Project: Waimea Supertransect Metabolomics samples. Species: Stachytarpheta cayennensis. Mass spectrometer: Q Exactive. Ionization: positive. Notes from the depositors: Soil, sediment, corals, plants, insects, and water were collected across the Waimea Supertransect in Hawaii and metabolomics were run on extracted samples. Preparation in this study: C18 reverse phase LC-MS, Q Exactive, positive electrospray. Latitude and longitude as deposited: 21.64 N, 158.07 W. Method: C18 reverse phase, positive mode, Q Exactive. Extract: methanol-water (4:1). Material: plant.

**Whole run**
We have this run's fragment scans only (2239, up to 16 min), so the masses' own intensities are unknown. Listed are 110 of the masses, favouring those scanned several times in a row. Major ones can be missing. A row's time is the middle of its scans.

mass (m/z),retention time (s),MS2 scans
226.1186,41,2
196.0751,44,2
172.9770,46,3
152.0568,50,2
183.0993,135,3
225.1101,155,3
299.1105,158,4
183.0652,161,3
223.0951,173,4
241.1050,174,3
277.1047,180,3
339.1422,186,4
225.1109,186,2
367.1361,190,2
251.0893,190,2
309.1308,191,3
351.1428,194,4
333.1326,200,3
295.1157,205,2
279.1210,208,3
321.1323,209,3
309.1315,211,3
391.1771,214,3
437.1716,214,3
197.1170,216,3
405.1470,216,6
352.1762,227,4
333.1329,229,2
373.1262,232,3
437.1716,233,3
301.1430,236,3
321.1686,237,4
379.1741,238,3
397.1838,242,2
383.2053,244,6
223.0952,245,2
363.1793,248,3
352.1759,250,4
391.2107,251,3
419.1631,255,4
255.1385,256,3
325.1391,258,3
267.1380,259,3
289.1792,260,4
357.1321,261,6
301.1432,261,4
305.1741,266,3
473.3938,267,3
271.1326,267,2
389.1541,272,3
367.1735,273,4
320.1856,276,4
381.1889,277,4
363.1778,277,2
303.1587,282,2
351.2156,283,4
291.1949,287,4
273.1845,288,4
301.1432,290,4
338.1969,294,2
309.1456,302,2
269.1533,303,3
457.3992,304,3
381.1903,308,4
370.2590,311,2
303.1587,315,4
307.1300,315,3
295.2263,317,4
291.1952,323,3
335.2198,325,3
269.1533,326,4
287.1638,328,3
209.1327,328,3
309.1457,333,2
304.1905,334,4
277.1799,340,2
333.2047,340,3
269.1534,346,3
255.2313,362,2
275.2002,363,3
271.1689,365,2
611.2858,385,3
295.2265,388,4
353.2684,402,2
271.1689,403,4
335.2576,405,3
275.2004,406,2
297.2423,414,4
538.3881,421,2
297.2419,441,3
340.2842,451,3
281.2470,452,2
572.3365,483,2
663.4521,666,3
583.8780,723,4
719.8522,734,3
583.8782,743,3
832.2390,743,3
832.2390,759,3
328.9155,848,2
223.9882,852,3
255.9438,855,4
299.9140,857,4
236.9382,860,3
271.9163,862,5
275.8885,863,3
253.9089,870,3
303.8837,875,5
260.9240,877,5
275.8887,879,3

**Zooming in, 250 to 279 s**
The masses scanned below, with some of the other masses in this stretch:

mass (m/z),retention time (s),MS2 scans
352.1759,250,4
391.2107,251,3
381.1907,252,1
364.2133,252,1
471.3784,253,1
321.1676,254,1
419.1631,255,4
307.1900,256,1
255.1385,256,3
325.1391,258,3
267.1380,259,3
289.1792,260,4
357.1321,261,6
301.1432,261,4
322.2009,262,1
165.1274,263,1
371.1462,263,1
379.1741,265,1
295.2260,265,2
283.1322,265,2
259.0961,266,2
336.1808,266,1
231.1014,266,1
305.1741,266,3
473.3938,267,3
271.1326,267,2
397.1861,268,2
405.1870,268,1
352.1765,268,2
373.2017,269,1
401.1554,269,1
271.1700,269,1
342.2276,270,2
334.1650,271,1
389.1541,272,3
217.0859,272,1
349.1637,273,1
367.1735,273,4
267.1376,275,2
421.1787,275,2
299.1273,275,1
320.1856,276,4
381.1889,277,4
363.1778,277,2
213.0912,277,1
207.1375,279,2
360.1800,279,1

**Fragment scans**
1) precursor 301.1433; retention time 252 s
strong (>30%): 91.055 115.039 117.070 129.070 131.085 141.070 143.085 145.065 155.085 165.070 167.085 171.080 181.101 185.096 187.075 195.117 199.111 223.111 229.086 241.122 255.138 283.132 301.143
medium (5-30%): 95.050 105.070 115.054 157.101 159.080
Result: Composition C18H21O4+; not identified further. Confidence 1.00.
Fragment ions: 301.143 C18H21O4+ precursor | 283.132 C18H19O3+ (H2O lost) | 255.138 C17H19O2+ (CH2O2 lost) | 241.122 C16H17O2+ (C2H4O2 lost) | 229.086 C14H13O3+ (C4H8O lost) | 223.111 C16H15O+ (C2H6O3 lost) | 199.111 C14H15O+ | 195.117 C15H15+ | 187.075 C12H11O2+ | 185.096 C13H13O+ | 181.101 C14H13+ | 171.080 C12H11O+ | 167.085 C13H11+ | 165.070 C13H9+ | 159.080 C11H11O+ | 157.101 C12H13+ | 155.085 C12H11+ | 145.065 C10H9O+ | 143.085 C11H11+ | 141.070 C11H9+ | 131.085 C10H11+ | 129.070 C10H9+ | 117.070 C9H9+ | 115.054 C9H7+ | 115.039 C5H7O3+ | 105.070 C8H9+ | 95.050 C6H7O+ | 91.055 C7H7+

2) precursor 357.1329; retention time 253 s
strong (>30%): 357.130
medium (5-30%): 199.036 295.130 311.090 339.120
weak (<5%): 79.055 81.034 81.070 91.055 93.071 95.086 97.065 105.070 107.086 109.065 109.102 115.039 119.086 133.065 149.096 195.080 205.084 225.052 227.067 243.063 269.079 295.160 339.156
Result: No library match. No confident formula. Low-mass fragments fit 119.086 C9H11+, 115.039 C5H7O3+, 109.102 C8H13+, 109.065 C7H9O+, 107.086 C8H11+, 105.070 C8H9+, 97.065 C6H9O+, 95.086 C7H11+, 93.071 C7H9+, 91.055 C7H7+, 81.070 C6H9+, 81.034 C5H5O+, 79.055 C6H7+.

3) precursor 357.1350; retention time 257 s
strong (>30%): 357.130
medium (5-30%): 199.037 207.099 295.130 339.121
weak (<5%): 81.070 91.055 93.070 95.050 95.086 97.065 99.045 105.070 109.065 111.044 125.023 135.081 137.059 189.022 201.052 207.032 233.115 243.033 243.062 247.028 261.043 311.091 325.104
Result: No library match. No confident formula. Low-mass fragments fit 105.070 C8H9+, 99.045 C5H7O2+, 97.065 C6H9O+, 95.086 C7H11+, 95.050 C6H7O+, 93.070 C7H9+, 91.055 C7H7+, 81.070 C6H9+.

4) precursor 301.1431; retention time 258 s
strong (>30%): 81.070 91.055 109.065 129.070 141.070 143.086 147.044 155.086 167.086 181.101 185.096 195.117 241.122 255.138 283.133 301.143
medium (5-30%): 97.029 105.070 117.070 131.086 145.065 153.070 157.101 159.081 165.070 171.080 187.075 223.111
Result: Composition C18H21O4+; not identified further. Confidence 1.00.
Fragment ions: 301.143 C18H21O4+ precursor | 283.133 C18H19O3+ (H2O lost) | 255.138 C17H19O2+ (CH2O2 lost) | 241.122 C16H17O2+ (C2H4O2 lost) | 223.111 C16H15O+ (C2H6O3 lost) | 195.117 C15H15+ | 187.075 C12H11O2+ | 185.096 C13H13O+ | 181.101 C14H13+ | 171.080 C12H11O+ | 167.086 C13H11+ | 165.070 C13H9+ | 159.081 C11H11O+ | 157.101 C12H13+ | 155.086 C12H11+ | 153.070 C12H9+ | 147.044 C9H7O2+ | 145.065 C10H9O+ | 143.086 C11H11+ | 141.070 C11H9+ | 131.086 C10H11+ | 129.070 C10H9+ | 117.070 C9H9+ | 109.065 C7H9O+ | 105.070 C8H9+ | 97.029 C5H5O2+ | 91.055 C7H7+ | 81.070 C6H9+

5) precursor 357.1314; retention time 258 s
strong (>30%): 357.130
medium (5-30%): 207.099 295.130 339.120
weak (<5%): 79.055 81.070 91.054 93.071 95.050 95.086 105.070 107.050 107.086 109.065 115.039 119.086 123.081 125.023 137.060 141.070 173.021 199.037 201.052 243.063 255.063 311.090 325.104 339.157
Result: Best ion formula, uncertain: C18H22NaO6+. Confidence 0.82.
Fragment ions: 357.130 C18H22NaO6+ precursor | 339.120 C18H20NaO5+ (H2O lost) | 325.104 C17H18NaO5+ (CH4O lost) | 311.090 C16H16NaO5+ (C2H6O lost) | 295.130 C17H20NaO3+ (CH2O3 lost) | 255.063 C13H12NaO4+ | 243.063 C12H12NaO4+ | 207.099 C10H16NaO3+ | 201.052 C10H10NaO3+ | 199.037 C10H8NaO3+ | 173.021 C8H6NaO3+ | 141.070 C11H9+ | 137.060 C8H9O2+ | 125.023 C6H5O3+ | 123.081 C8H11O+ | 119.086 C9H11+ | 115.039 C5H7O3+ | 109.065 C7H9O+ | 107.086 C8H11+ | 107.050 C7H7O+ | 105.070 C8H9+ | 95.086 C7H11+ | 95.050 C6H7O+ | 93.071 C7H9+ | 91.054 C7H7+ | 81.070 C6H9+ | 79.055 C6H7+

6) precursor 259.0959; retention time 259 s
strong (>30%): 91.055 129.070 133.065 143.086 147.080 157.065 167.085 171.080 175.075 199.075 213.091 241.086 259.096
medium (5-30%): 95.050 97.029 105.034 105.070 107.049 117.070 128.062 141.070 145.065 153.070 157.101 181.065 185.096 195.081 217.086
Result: Composition C15H15O4+; not identified further. Confidence 0.98.
Fragment ions: 259.096 C15H15O4+ precursor | 241.086 C15H13O3+ (H2O lost) | 217.086 C13H13O3+ (C2H2O lost) | 213.091 C14H13O2+ (CH2O2 lost) | 199.075 C13H11O2+ (C2H4O2 lost) | 195.081 C14H11O+ (CH2O2 + H2O lost) | 185.096 C13H13O+ (C2H2O3 lost) | 181.065 C13H9O+ (C2H6O3 lost) | 175.075 C11H11O2+ (C4H4O2 lost) | 171.080 C12H11O+ (C3H4O3 lost) | 167.085 C13H11+ (C2H4O4 lost) | 157.101 C12H13+ | 157.065 C11H9O+ | 153.070 C12H9+ | 147.080 C10H11O+ | 145.065 C10H9O+ | 143.086 C11H11+ | 141.070 C11H9+ | 133.065 C9H9O+ | 129.070 C10H9+ | 128.062 C10H8+• | 117.070 C9H9+ | 107.049 C7H7O+ | 105.070 C8H9+ | 105.034 C7H5O+ | 97.029 C5H5O2+ | 95.050 C6H7O+ | 91.055 C7H7+

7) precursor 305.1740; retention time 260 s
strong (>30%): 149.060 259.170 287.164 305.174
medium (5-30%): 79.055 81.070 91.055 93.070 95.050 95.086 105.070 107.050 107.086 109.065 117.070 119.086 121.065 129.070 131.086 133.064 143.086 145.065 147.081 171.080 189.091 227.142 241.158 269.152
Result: Composition C18H25O4+; not identified further. Confidence 0.99.
Fragment ions: 305.174 C18H25O4+ precursor | 287.164 C18H23O3+ (H2O lost) | 259.170 C17H23O2+ (CH2O2 lost) | 241.158 C17H21O+ (CH2O2 + H2O lost) | 227.142 C16H19O+ (C2H6O3 lost) | 189.091 C12H13O2+ | 171.080 C12H11O+ | 149.060 C9H9O2+ | 147.081 C10H11O+ | 145.065 C10H9O+ | 143.086 C11H11+ | 133.064 C9H9O+ | 131.086 C10H11+ | 129.070 C10H9+ | 121.065 C8H9O+ | 119.086 C9H11+ | 117.070 C9H9+ | 109.065 C7H9O+ | 107.086 C8H11+ | 107.050 C7H7O+ | 105.070 C8H9+ | 95.086 C7H11+ | 95.050 C6H7O+ | 93.070 C7H9+ | 91.055 C7H7+ | 81.070 C6H9+ | 79.055 C6H7+

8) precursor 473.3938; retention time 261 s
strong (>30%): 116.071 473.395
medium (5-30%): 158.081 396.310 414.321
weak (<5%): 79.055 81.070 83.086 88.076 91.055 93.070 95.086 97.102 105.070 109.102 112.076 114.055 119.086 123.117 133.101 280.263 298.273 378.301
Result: Best ion formula, uncertain: C26H53N2O5+. Confidence 0.69.
Fragment ions: 473.395 C26H53N2O5+ precursor | 414.321 C23H44NO5+ (C3H9N lost) | 396.310 C23H42NO4+ | 378.301 C23H40NO3+ | 158.081 C7H12NO3+ | 123.117 C9H15+ | 116.071 C5H10NO2+ | 112.076 C6H10NO+ | 109.102 C8H13+ | 105.070 C8H9+ | 97.102 C7H13+ | 95.086 C7H11+ | 91.055 C7H7+ | 88.076 C4H10NO+ | 81.070 C6H9+

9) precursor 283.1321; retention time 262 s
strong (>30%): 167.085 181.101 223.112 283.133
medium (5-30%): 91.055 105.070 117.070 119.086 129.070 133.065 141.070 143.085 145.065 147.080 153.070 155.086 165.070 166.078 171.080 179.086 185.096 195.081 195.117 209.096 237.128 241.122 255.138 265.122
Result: Composition C18H19O3+; not identified further. Confidence 0.99.
Fragment ions: 283.133 C18H19O3+ precursor | 265.122 C18H17O2+ (H2O lost) | 255.138 C17H19O2+ (CO lost) | 241.122 C16H17O2+ (C2H2O lost) | 237.128 C17H17O+ (CH2O2 lost) | 223.112 C16H15O+ (C2H4O2 lost) | 209.096 C15H13O+ (C3H6O2 lost) | 195.117 C15H15+ (C3H4O3 lost) | 195.081 C14H11O+ (C4H8O2 lost) | 185.096 C13H13O+ (C5H6O2 lost) | 181.101 C14H13+ | 179.086 C14H11+ | 171.080 C12H11O+ | 167.085 C13H11+ | 166.078 C13H10+• | 165.070 C13H9+ | 155.086 C12H11+ | 153.070 C12H9+ | 147.080 C10H11O+ | 145.065 C10H9O+ | 143.085 C11H11+ | 141.070 C11H9+ | 133.065 C9H9O+ | 129.070 C10H9+ | 119.086 C9H11+ | 117.070 C9H9+ | 105.070 C8H9+ | 91.055 C7H7+

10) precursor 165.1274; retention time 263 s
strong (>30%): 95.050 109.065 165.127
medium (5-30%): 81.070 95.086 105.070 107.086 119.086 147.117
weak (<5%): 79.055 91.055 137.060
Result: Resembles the [M+H]+ spectrum of Cashmeran (CC1C(C)(C)C2=C(C(=O)CCC2)C1(C)C, m/z 207.1743); the precursor differs by -C3H6. Formula C11H16O, [M+H]+. Treat the relationship as a lead only.
Fragment ions: 165.127 C11H17O+ precursor | 147.117 C11H15+ (H2O lost) | 119.086 C9H11+ (C2H6O lost) | 109.065 C7H9O+ (C4H8 lost) | 107.086 C8H11+ (C3H6O lost) | 105.070 C8H9+ (C3H8O lost) | 95.086 C7H11+ (C4H6O lost) | 95.050 C6H7O+ (C5H10 lost) | 91.055 C7H7+ (C4H10O lost) | 81.070 C6H9+ (C5H8O lost) | 79.055 C6H7+ (C5H10O lost)

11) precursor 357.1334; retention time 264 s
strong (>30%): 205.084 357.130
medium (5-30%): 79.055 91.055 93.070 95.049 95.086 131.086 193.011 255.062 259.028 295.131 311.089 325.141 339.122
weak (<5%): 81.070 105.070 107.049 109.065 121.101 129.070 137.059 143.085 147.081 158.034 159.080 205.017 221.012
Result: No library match. No confident formula. Low-mass fragments fit 143.085 C11H11+, 131.086 C10H11+, 129.070 C10H9+, 121.101 C9H13+, 105.070 C8H9+, 95.086 C7H11+, 95.049 C6H7O+, 93.070 C7H9+, 91.055 C7H7+, 81.070 C6H9+, 79.055 C6H7+. Possible markers: 91.055 (benzyl or tropylium).

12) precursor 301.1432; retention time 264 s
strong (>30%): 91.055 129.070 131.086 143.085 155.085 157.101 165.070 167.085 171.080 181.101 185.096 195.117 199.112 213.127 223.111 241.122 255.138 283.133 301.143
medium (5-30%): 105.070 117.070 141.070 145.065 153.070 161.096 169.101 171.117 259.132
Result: Composition C18H21O4+; not identified further. Confidence 0.99.
Fragment ions: 301.143 C18H21O4+ precursor | 283.133 C18H19O3+ (H2O lost) | 259.132 C16H19O3+ (C2H2O lost) | 255.138 C17H19O2+ (CH2O2 lost) | 241.122 C16H17O2+ (C2H4O2 lost) | 223.111 C16H15O+ (C2H6O3 lost) | 213.127 C15H17O+ (C3H4O3 lost) | 199.112 C14H15O+ | 195.117 C15H15+ | 185.096 C13H13O+ | 181.101 C14H13+ | 171.117 C13H15+ | 171.080 C12H11O+ | 169.101 C13H13+ | 167.085 C13H11+ | 165.070 C13H9+ | 161.096 C11H13O+ | 157.101 C12H13+ | 155.085 C12H11+ | 153.070 C12H9+ | 145.065 C10H9O+ | 143.085 C11H11+ | 141.070 C11H9+ | 131.086 C10H11+ | 129.070 C10H9+ | 117.070 C9H9+ | 105.070 C8H9+ | 91.055 C7H7+

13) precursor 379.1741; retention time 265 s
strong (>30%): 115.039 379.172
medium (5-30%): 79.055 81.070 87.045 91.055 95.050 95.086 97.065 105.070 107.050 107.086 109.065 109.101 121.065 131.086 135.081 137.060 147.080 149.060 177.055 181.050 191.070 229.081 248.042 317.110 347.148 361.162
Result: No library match. No confident formula. Neutral losses: CH4O to 347.148. Low-mass fragments fit 131.086 C10H11+, 115.039 C5H7O3+, 109.101 C8H13+, 109.065 C7H9O+, 107.086 C8H11+, 107.050 C7H7O+, 105.070 C8H9+, 97.065 C6H9O+, 95.086 C7H11+, 95.050 C6H7O+, 91.055 C7H7+, 87.045 C4H7O2+, 81.070 C6H9+, 79.055 C6H7+. Possible markers: 91.055 (benzyl or tropylium).

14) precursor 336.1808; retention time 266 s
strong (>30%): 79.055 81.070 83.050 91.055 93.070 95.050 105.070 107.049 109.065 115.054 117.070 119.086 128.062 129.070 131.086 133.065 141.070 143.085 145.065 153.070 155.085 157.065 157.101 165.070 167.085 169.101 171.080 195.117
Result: C18H26NO5+; most likely C18H22O5 as [M+NH4]+. No structure assigned. Confidence 0.73.
Fragment ions: 195.117 C15H15+ | 171.080 C12H11O+ | 169.101 C13H13+ | 167.085 C13H11+ | 165.070 C13H9+ | 157.101 C12H13+ | 157.065 C11H9O+ | 155.085 C12H11+ | 153.070 C12H9+ | 145.065 C10H9O+ | 143.085 C11H11+ | 141.070 C11H9+ | 133.065 C9H9O+ | 131.086 C10H11+ | 129.070 C10H9+ | 128.062 C10H8+• | 119.086 C9H11+ | 117.070 C9H9+ | 115.054 C9H7+ | 109.065 C7H9O+ | 107.049 C7H7O+ | 105.070 C8H9+ | 95.050 C6H7O+ | 93.070 C7H9+ | 91.055 C7H7+ | 83.050 C5H7O+ | 81.070 C6H9+ | 79.055 C6H7+

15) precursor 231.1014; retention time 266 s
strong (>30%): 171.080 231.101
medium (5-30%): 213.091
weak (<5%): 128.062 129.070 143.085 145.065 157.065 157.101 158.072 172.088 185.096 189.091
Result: Composition C14H15O3+; not identified further. Confidence 1.00.
Fragment ions: 231.101 C14H15O3+ precursor | 213.091 C14H13O2+ (H2O lost) | 189.091 C12H13O2+ (C2H2O lost) | 185.096 C13H13O+ (CH2O2 lost) | 172.088 C12H12O+• | 171.080 C12H11O+ (C2H4O2 lost) | 145.065 C10H9O+ (C4H6O2 lost) | 143.085 C11H11+ (C3H4O3 lost) | 129.070 C10H9+

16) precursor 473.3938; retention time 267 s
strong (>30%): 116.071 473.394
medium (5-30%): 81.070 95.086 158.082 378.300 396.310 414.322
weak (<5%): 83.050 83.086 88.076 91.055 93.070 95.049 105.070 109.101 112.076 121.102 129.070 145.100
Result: Best ion formula, uncertain: C26H53N2O5+. Confidence 0.69.
Fragment ions: 473.394 C26H53N2O5+ precursor | 414.322 C23H44NO5+ (C3H9N lost) | 396.310 C23H42NO4+ | 378.300 C23H40NO3+ | 158.082 C7H12NO3+ | 145.100 C11H13+ | 129.070 C10H9+ | 121.102 C9H13+ | 116.071 C5H10NO2+ | 112.076 C6H10NO+ | 109.101 C8H13+ | 105.070 C8H9+ | 95.086 C7H11+ | 95.049 C6H7O+ | 93.070 C7H9+ | 91.055 C7H7+ | 88.076 C4H10NO+ | 83.086 C6H11+ | 83.050 C5H7O+ | 81.070 C6H9+

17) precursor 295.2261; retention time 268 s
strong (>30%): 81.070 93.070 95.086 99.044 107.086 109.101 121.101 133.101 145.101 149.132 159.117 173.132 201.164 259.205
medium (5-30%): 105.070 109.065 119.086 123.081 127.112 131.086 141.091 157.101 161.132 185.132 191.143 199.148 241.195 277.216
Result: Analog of ilicic acid (C=C(C(=O)O)C1CCC2(C)CCCC(C)(O)C2C1); mass difference +42.0470, +C3H6. Likely C18H30O3, observed as [M+H]+. The link is tentative.
Fragment ions: 277.216 C18H29O2+ (H2O lost) | 259.205 C18H27O+ (2 H2O lost) | 241.195 C18H25+ (3 H2O lost) | 201.164 C15H21+ | 199.148 C15H19+ | 161.132 C12H17+ | 159.117 C12H15+ | 157.101 C12H13+ | 149.132 C11H17+ | 145.101 C11H13+ | 133.101 C10H13+ | 131.086 C10H11+ | 127.112 C8H15O+ | 123.081 C8H11O+ | 121.101 C9H13+ | 119.086 C9H11+ | 109.101 C8H13+ | 109.065 C7H9O+ | 107.086 C8H11+ | 105.070 C8H9+ | 95.086 C7H11+ | 93.070 C7H9+ | 81.070 C6H9+

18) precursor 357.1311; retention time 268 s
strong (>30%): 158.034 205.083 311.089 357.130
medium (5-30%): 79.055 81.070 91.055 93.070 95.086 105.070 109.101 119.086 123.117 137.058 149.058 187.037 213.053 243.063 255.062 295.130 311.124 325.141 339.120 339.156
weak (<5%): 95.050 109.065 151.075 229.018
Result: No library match. Ranked ion formulas (unconfirmed): C18H22NaO6+, score 0.41. Neutral losses: H2O to 339.120, C2H6O to 311.089. Low-mass fragments fit 123.117 C9H15+, 119.086 C9H11+, 109.101 C8H13+, 105.070 C8H9+, 95.086 C7H11+, 95.050 C6H7O+, 93.070 C7H9+, 91.055 C7H7+, 81.070 C6H9+, 79.055 C6H7+.

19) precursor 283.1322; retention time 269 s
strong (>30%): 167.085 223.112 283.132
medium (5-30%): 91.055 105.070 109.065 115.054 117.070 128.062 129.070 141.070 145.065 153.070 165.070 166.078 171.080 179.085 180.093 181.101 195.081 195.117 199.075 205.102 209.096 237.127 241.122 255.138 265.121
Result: Composition C18H19O3+; not identified further. Confidence 0.99.
Fragment ions: 283.132 C18H19O3+ precursor | 265.121 C18H17O2+ (H2O lost) | 255.138 C17H19O2+ (CO lost) | 241.122 C16H17O2+ (C2H2O lost) | 237.127 C17H17O+ (CH2O2 lost) | 223.112 C16H15O+ (C2H4O2 lost) | 209.096 C15H13O+ (C3H6O2 lost) | 205.102 C16H13+ (C2H6O3 lost) | 199.075 C13H11O2+ (C5H8O lost) | 195.117 C15H15+ (C3H4O3 lost) | 195.081 C14H11O+ (C4H8O2 lost) | 181.101 C14H13+ | 180.093 C14H12+• | 179.085 C14H11+ | 171.080 C12H11O+ | 167.085 C13H11+ | 166.078 C13H10+• | 165.070 C13H9+ | 153.070 C12H9+ | 145.065 C10H9O+ | 141.070 C11H9+ | 129.070 C10H9+ | 128.062 C10H8+• | 117.070 C9H9+ | 115.054 C9H7+ | 109.065 C7H9O+ | 105.070 C8H9+ | 91.055 C7H7+

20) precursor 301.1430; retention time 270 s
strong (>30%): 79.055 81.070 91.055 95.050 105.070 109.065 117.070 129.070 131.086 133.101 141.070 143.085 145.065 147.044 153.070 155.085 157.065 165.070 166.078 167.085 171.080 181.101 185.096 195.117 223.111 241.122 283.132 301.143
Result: Composition C18H21O4+; not identified further. Confidence 1.00.
Fragment ions: 301.143 C18H21O4+ precursor | 283.132 C18H19O3+ (H2O lost) | 241.122 C16H17O2+ (C2H4O2 lost) | 223.111 C16H15O+ (C2H6O3 lost) | 195.117 C15H15+ | 185.096 C13H13O+ | 181.101 C14H13+ | 171.080 C12H11O+ | 167.085 C13H11+ | 166.078 C13H10+• | 165.070 C13H9+ | 157.065 C11H9O+ | 155.085 C12H11+ | 153.070 C12H9+ | 147.044 C9H7O2+ | 145.065 C10H9O+ | 143.085 C11H11+ | 141.070 C11H9+ | 133.101 C10H13+ | 131.086 C10H11+ | 129.070 C10H9+ | 117.070 C9H9+ | 109.065 C7H9O+ | 105.070 C8H9+ | 95.050 C6H7O+ | 91.055 C7H7+ | 81.070 C6H9+ | 79.055 C6H7+

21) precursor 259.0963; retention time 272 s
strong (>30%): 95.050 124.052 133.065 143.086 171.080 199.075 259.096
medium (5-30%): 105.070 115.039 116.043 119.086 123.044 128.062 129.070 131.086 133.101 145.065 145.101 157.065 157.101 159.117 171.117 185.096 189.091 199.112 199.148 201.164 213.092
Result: Composition C15H15O4+; not identified further. Confidence 1.00.
Fragment ions: 259.096 C15H15O4+ precursor | 213.092 C14H13O2+ (CH2O2 lost) | 199.075 C13H11O2+ (C2H4O2 lost) | 189.091 C12H13O2+ (C3H2O2 lost) | 185.096 C13H13O+ (C2H2O3 lost) | 171.117 C13H15+ (C2O4 lost) | 171.080 C12H11O+ (C3H4O3 lost) | 159.117 C12H15+ (C3O4 lost) | 157.101 C12H13+ | 157.065 C11H9O+ | 145.101 C11H13+ | 145.065 C10H9O+ | 143.086 C11H11+ | 133.065 C9H9O+ | 131.086 C10H11+ | 129.070 C10H9+ | 128.062 C10H8+• | 124.052 C7H8O2+• | 123.044 C7H7O2+ | 119.086 C9H11+ | 115.039 C5H7O3+ | 105.070 C8H9+ | 95.050 C6H7O+

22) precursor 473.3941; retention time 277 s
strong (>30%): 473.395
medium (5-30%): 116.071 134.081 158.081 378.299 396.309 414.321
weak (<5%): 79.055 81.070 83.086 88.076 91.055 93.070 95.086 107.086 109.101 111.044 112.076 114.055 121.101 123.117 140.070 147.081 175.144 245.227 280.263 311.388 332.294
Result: Best ion formula, uncertain: C26H53N2O5+. Confidence 0.69.
Fragment ions: 473.395 C26H53N2O5+ precursor | 414.321 C23H44NO5+ (C3H9N lost) | 378.299 C23H40NO3+ | 280.263 C18H34NO+ | 245.227 C18H29+ | 175.144 C8H19N2O2+ | 158.081 C7H12NO3+ | 147.081 C10H11O+ | 140.070 C7H10NO2+ | 134.081 C5H12NO3+ | 123.117 C9H15+ | 121.101 C9H13+ | 116.071 C5H10NO2+ | 114.055 C5H8NO2+ | 112.076 C6H10NO+ | 111.044 C6H7O2+ | 109.101 C8H13+ | 107.086 C8H11+ | 95.086 C7H11+ | 93.070 C7H9+ | 91.055 C7H7+ | 88.076 C4H10NO+ | 83.086 C6H11+ | 81.070 C6H9+ | 79.055 C6H7+

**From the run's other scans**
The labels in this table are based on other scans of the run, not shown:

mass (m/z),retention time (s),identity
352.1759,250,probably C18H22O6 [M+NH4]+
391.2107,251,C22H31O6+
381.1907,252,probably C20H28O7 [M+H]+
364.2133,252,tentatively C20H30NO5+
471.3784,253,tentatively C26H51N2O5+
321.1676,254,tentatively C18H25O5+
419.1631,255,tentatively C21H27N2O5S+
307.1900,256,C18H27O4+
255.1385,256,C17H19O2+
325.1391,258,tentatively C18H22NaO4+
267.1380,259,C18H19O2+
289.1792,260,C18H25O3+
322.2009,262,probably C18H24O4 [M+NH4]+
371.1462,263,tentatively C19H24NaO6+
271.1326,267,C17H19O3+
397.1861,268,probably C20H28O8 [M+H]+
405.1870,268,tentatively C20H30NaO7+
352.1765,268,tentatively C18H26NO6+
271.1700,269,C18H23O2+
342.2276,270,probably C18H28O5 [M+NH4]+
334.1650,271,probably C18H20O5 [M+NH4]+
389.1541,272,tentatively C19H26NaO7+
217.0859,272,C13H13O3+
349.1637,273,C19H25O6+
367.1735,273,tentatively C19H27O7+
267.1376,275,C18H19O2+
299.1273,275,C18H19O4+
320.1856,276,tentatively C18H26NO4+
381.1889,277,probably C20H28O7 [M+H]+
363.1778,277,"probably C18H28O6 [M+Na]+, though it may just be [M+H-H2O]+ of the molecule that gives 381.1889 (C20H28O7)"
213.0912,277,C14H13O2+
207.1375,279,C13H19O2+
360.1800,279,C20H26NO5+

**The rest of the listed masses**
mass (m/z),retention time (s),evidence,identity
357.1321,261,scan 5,tentatively C18H22NaO6+
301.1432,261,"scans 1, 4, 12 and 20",C18H21O4+
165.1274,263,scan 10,probably C11H16O [M+H]+
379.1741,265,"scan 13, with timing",probably [M+H-H2O]+ of the molecule that gives 397.1861 (C20H28O8)
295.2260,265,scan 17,probably C18H30O3 [M+H]+
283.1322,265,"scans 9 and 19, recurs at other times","C18H19O3+ (perhaps background, or a peak's tail)"
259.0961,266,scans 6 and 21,C15H15O4+
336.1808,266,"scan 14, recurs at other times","probably C18H22O5 [M+NH4]+ (perhaps background, or a peak's tail)"
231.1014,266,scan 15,C14H15O3+
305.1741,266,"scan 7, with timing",probably [M+H]+ of the molecule that gives 322.2009 (C18H24O4)
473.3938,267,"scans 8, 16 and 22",tentatively C26H53N2O5+
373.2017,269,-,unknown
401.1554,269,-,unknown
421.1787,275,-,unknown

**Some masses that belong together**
- At 262 s, 2 masses probably come from one molecule, C18H24O4: 322.2009 [M+NH4]+ and 305.1741 [M+H]+.
- At 268 s, 2 masses probably come from one molecule, C20H28O8: 397.1861 [M+H]+ and 379.1741 [M+H-H2O]+.